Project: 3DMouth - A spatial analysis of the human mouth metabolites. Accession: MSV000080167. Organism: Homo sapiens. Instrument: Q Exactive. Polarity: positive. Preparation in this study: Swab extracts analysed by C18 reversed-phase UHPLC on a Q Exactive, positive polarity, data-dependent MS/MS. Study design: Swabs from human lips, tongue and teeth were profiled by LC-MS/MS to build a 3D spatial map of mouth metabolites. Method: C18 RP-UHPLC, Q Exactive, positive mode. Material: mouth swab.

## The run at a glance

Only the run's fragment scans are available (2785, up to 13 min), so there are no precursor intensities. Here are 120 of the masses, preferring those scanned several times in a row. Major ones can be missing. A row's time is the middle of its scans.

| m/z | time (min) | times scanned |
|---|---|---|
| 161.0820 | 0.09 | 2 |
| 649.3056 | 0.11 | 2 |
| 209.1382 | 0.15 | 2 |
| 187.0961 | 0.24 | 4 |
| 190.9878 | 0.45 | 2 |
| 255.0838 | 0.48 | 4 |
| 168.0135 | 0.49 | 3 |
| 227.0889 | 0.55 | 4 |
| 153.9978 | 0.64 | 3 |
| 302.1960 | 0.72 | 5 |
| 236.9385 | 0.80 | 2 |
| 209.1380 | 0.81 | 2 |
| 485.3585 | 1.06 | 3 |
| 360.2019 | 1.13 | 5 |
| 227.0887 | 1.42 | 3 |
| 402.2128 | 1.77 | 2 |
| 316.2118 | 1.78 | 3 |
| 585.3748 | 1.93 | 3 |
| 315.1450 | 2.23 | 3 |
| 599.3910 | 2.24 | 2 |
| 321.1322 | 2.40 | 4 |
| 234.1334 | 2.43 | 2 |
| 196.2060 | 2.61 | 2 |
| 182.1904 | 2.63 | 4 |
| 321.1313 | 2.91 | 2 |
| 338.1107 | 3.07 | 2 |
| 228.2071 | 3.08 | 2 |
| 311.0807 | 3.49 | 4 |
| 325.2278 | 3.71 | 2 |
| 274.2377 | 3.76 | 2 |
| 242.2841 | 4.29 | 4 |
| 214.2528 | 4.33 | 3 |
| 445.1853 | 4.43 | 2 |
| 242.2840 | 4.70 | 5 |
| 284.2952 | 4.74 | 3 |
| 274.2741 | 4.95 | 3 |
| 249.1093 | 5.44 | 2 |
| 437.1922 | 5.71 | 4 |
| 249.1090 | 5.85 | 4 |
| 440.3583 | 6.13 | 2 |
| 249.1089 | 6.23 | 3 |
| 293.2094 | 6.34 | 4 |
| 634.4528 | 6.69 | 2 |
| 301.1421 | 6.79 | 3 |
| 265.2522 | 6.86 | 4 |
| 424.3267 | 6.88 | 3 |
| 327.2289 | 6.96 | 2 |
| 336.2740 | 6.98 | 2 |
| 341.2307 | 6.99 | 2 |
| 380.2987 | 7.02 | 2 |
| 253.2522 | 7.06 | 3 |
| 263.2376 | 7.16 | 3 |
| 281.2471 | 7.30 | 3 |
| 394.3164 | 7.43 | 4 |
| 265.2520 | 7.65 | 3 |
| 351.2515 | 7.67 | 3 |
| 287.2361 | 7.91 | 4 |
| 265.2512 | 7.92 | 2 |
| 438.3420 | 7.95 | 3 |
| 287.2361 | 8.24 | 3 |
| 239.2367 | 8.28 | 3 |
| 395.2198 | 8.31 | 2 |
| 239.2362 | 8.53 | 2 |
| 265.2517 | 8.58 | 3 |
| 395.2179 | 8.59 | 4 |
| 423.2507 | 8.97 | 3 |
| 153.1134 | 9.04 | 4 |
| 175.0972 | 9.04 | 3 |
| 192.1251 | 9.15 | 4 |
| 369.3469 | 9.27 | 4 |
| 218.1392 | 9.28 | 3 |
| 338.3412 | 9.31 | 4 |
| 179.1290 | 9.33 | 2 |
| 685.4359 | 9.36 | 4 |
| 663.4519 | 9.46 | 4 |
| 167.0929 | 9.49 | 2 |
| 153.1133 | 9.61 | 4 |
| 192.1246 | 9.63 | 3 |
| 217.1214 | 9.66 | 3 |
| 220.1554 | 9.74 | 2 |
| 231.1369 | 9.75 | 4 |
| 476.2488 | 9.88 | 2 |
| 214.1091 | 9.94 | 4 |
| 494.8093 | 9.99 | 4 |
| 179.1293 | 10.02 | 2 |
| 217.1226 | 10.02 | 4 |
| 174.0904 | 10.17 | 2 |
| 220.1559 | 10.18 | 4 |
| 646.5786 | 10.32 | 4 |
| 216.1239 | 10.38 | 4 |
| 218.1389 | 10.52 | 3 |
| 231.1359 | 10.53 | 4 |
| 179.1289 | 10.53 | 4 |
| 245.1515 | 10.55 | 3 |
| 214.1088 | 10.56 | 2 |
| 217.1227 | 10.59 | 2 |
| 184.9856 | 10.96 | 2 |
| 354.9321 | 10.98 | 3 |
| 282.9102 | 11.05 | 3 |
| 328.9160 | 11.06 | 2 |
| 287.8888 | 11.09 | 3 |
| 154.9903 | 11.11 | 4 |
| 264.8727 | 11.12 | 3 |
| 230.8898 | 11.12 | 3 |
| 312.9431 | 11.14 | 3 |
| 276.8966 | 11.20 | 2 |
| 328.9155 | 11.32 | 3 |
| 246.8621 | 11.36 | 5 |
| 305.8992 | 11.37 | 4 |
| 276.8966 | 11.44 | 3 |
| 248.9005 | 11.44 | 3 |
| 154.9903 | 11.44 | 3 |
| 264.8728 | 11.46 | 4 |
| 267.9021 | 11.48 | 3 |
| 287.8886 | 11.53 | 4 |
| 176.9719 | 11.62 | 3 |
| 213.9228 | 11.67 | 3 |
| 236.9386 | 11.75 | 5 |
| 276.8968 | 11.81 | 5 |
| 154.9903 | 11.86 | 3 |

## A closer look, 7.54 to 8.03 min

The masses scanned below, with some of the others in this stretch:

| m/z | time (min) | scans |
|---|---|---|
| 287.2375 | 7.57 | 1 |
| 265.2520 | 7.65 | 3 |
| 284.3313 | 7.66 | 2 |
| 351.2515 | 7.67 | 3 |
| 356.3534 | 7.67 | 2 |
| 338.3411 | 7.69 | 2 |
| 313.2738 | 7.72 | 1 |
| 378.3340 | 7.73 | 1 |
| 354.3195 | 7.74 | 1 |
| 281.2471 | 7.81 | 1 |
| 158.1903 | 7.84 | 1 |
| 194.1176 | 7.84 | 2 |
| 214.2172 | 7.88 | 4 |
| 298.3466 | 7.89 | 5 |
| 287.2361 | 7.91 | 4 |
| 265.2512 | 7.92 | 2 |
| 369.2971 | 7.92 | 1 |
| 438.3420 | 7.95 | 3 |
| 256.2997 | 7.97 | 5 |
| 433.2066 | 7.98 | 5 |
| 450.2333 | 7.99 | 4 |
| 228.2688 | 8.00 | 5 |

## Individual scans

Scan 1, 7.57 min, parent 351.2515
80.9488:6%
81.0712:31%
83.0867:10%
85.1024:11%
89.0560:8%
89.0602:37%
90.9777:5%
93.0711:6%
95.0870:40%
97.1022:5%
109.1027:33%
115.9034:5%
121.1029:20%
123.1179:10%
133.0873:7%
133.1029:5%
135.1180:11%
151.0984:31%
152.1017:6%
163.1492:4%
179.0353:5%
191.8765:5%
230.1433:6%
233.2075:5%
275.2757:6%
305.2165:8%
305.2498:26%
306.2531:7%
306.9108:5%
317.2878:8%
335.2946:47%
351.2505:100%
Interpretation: Likely formula C19H36O4 ([M+Na]+, ion C19H36NaO4+). Confidence 0.81.
Assigned peaks: m/z 81.0712 C6H9+; m/z 83.0867 C6H11+; m/z 85.1024 C6H13+; m/z 93.0711 C7H9+; m/z 95.0870 C7H11+; m/z 97.1022 C7H13+; m/z 109.1027 C8H13+; m/z 121.1029 C9H13+; m/z 123.1179 C9H15+; m/z 133.1029 C10H13+; m/z 135.1180 C10H15+; m/z 151.0984 C6H15O4+; m/z 163.1492 C12H19+; m/z 351.2505 C19H36NaO4+ (precursor)

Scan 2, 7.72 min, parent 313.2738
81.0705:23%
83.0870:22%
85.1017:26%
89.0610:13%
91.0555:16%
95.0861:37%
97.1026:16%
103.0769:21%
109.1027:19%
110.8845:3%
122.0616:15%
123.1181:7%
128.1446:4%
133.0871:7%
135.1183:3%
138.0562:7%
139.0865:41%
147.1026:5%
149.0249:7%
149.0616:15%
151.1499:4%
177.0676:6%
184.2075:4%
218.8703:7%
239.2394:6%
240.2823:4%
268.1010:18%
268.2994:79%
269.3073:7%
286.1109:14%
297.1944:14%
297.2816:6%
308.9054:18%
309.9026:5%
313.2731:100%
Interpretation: Ion formula probably C19H37O3+. This scan alone may not settle the call.

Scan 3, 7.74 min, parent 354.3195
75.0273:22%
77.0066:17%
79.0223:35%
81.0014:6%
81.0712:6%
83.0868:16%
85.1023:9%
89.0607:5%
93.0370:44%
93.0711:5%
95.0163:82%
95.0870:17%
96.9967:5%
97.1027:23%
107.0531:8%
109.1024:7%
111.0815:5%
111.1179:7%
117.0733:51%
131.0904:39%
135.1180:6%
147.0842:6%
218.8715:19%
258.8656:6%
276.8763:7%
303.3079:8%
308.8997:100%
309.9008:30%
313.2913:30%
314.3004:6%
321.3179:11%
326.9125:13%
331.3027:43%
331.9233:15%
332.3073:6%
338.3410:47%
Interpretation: Small ions: 135.1180 C10H15+, 111.1179 C8H15+, 109.1024 C8H13+, 97.1027 C7H13+, 95.0870 C7H11+, 85.1023 C6H13+, 83.0868 C6H11+, 81.0712 C6H9+.

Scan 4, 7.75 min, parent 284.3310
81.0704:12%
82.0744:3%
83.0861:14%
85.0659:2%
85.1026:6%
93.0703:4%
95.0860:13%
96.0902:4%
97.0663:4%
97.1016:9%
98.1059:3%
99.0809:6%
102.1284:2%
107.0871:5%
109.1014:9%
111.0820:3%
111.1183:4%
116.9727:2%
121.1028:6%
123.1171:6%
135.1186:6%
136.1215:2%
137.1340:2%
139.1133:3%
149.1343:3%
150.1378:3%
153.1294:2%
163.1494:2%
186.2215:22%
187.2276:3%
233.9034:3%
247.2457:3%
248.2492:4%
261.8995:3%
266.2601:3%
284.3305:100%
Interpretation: Formula candidates: C19H42N+ 0.66. Assuming C19H42N+: fragments: 186.2215 C12H28N+, 111.1183 C8H15+, 102.1284 C6H16N+, 97.1016 C7H13+, 85.1026 C6H13+, 83.0861 C6H11+.

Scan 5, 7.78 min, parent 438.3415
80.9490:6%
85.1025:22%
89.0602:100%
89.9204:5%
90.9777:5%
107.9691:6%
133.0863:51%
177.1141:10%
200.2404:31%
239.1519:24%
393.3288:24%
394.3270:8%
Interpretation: Small ions: 89.0602 C4H9O2+, 85.1025 C6H13+. Possible markers: 89.0602 (polyethylene glycol unit).

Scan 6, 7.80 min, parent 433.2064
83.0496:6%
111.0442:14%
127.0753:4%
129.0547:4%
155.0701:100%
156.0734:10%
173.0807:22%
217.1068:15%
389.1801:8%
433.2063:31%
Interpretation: Tentatively 1,4,7,14,17,20-hexaoxacyclohexacosane-8,13,21,26-tetrone, O=C1CCCCC(=O)OCCOCCOC(=O)CCCCC(=O)OCCOCCO1 (C20H32O10, [M+H]+). Confidence 0.67.
Structure candidates for C20H32O10 [M+H]+, most likely first: 1,4,7,14,17,20-hexaoxacyclohexacosane-8,13,21,26-tetrone, O=C1CCCCC(=O)OCCOCCOC(=O)CCCCC(=O)OCCOCCO1 (0.67); none of these (0.33)
Assigned peaks: m/z 83.0496 C5H7O+; m/z 111.0442 C6H7O2+; m/z 127.0753 C7H11O2+; m/z 155.0701 C8H11O3+; m/z 173.0807 C8H13O4+; m/z 217.1068 C10H17O5+; m/z 389.1801 C18H29O9+; m/z 433.2063 C20H33O10+ (precursor)

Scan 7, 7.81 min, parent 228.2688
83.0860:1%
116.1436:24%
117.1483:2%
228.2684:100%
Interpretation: Ion formula C15H34N+; adduct and structure open. Confidence 0.98. Likely class: Organonitrogen compounds.
Assigned peaks: m/z 116.1436 C7H18N+; m/z 228.2684 C15H34N+ (precursor)

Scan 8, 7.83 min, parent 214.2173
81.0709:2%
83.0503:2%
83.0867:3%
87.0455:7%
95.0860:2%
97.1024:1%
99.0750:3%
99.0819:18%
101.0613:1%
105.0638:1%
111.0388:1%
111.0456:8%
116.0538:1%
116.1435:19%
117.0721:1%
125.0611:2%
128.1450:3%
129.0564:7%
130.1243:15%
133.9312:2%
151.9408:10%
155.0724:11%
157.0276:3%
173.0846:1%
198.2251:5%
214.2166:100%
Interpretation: Likely formula C13H27NO ([M+H]+, ion C13H28NO+). This scan alone may not settle the call. Confidence 0.91.
Assigned peaks: m/z 81.0709 C6H9+; m/z 83.0503 C5H7O+; m/z 83.0867 C6H11+; m/z 95.0860 C7H11+; m/z 97.1024 C7H13+; m/z 99.0819 C6H11O+; m/z 116.1435 C7H18N+; m/z 128.1450 C8H18N+; m/z 130.1243 C7H16NO+; m/z 214.2166 C13H28NO+ (precursor)

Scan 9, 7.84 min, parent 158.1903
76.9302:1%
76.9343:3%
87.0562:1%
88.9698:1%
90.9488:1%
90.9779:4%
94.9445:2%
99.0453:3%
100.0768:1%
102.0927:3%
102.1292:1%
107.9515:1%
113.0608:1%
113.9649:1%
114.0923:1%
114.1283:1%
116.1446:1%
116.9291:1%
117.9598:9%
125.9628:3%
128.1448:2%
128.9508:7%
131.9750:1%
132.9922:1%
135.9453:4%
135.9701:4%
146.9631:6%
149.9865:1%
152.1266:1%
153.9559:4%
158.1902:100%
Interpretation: Likely inorganic or metal-containing ion. This scan alone may not settle the call. Confidence 0.78.

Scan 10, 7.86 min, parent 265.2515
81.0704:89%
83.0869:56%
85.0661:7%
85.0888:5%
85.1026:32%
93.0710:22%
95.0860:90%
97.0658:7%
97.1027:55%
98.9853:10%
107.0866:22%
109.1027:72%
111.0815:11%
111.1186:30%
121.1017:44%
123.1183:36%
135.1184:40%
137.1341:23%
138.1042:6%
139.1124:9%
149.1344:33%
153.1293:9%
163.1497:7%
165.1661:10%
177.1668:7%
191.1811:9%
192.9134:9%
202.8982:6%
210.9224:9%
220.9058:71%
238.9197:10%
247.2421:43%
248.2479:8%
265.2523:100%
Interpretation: The ion is best explained as C18H33O+.
Assigned peaks: m/z 81.0704 C6H9+; m/z 83.0869 C6H11+; m/z 85.0661 C5H9O+; m/z 85.1026 C6H13+; m/z 93.0710 C7H9+; m/z 95.0860 C7H11+; m/z 97.0658 C6H9O+; m/z 97.1027 C7H13+; m/z 107.0866 C8H11+; m/z 109.1027 C8H13+; m/z 111.0815 C7H11O+; m/z 111.1186 C8H15+; m/z 121.1017 C9H13+; m/z 123.1183 C9H15+; m/z 135.1184 C10H15+; m/z 137.1341 C10H17+; m/z 139.1124 C9H15O+; m/z 149.1344 C11H17+; m/z 153.1293 C10H17O+; m/z 163.1497 C12H19+; m/z 165.1661 C12H21+; m/z 191.1811 C14H23+; m/z 247.2421 C18H31+; m/z 265.2523 C18H33O+ (precursor)

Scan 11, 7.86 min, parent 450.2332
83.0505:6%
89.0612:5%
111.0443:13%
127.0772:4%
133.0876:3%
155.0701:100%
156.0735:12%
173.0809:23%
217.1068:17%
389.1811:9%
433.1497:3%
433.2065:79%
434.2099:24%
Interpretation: Likely 1,4,7,14,17,20-hexaoxacyclohexacosane-8,13,21,26-tetrone, O=C1CCCCC(=O)OCCOCCOC(=O)CCCCC(=O)OCCOCCO1 (C20H32O10, [M+NH4]+). Confidence 0.74.
Structure candidates for C20H32O10 [M+NH4]+, most likely first: 1,4,7,14,17,20-hexaoxacyclohexacosane-8,13,21,26-tetrone, O=C1CCCCC(=O)OCCOCCOC(=O)CCCCC(=O)OCCOCCO1 (0.74); none of these (0.26)
Assigned peaks: m/z 83.0505 C5H7O+; m/z 89.0612 C4H9O2+; m/z 111.0443 C6H7O2+; m/z 155.0701 C8H11O3+; m/z 173.0809 C8H13O4+; m/z 217.1068 C10H17O5+; m/z 389.1811 C18H29O9+; m/z 433.2065 C20H33O10+

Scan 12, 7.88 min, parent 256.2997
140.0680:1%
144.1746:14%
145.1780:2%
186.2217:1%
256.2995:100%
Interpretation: Ion formula C17H38N+; adduct and structure open. Confidence 1.00.
Assigned peaks: m/z 144.1746 C9H22N+; m/z 186.2217 C12H28N+; m/z 256.2995 C17H38N+ (precursor)

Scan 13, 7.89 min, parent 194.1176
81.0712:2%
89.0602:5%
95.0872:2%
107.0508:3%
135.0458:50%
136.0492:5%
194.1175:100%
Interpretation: Ion formula C11H16NO2+; adduct and structure open. Confidence 0.99.
Assigned peaks: m/z 107.0508 C7H7O+; m/z 135.0458 C8H7O2+; m/z 194.1175 C11H16NO2+ (precursor)

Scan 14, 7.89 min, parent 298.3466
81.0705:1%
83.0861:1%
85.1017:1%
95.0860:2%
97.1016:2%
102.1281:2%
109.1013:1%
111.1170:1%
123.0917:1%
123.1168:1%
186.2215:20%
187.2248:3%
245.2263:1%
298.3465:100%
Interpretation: Ion formula C20H44N+; adduct and structure open. Confidence 0.97.
Assigned peaks: m/z 83.0861 C6H11+; m/z 85.1017 C6H13+; m/z 97.1016 C7H13+; m/z 102.1281 C6H16N+; m/z 186.2215 C12H28N+; m/z 298.3465 C20H44N+ (precursor)

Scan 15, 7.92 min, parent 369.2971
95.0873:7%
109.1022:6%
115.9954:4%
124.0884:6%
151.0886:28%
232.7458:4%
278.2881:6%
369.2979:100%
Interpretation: Ion formula probably C22H41O4+. This scan alone may not settle the call.

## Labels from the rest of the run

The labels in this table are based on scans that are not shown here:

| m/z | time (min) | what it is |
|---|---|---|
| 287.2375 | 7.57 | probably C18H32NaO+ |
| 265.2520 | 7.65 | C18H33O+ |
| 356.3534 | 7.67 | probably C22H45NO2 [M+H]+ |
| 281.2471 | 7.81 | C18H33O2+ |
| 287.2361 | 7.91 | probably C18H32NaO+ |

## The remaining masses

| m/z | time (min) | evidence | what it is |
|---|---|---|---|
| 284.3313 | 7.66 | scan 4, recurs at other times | unlabelled (perhaps background, or a peak's tail) |
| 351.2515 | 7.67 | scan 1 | probably C19H36O4 [M+Na]+ |
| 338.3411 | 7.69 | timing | probably [M+H-H2O]+ of the molecule that gives 356.3534 (C22H45NO2) |
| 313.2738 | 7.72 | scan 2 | tentatively C19H37O3+ |
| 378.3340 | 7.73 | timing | probably [M+Na]+ of the molecule that gives 356.3534 (C22H45NO2) |
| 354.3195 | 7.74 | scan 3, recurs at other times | unlabelled (perhaps background, or a peak's tail) |
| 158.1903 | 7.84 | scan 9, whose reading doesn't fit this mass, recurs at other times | unlabelled (perhaps background, or a peak's tail) |
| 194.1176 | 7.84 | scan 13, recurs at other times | C11H16NO2+ (perhaps background, or a peak's tail) |
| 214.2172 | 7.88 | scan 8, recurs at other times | probably C13H27NO [M+H]+ (perhaps background, or a peak's tail) |
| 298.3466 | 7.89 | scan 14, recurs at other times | C20H44N+ (perhaps background, or a peak's tail) |
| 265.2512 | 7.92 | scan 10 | C18H33O+ |
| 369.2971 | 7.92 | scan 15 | tentatively C22H41O4+ |
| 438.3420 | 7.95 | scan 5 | unlabelled |
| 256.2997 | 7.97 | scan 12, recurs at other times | C17H38N+ (perhaps background, or a peak's tail) |
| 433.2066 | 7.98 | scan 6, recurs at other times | tentatively 1,4,7,14,17,20-hexaoxacyclohexacosane-8,13,21,26-tetrone, C20H32O10 [M+H]+, usually a lab contaminant (perhaps background, or a peak's tail) |
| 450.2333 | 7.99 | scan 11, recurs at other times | likely 1,4,7,14,17,20-hexaoxacyclohexacosane-8,13,21,26-tetrone, C20H32O10 [M+NH4]+, usually a lab contaminant (perhaps background, or a peak's tail) |
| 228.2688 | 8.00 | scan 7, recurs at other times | C15H34N+ (perhaps background, or a peak's tail) |

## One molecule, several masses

- At 7.67 min, 3 masses probably come from one molecule, C22H45NO2: 356.3534 [M+H]+, 378.3340 [M+Na]+ and 338.3411 [M+H-H2O]+.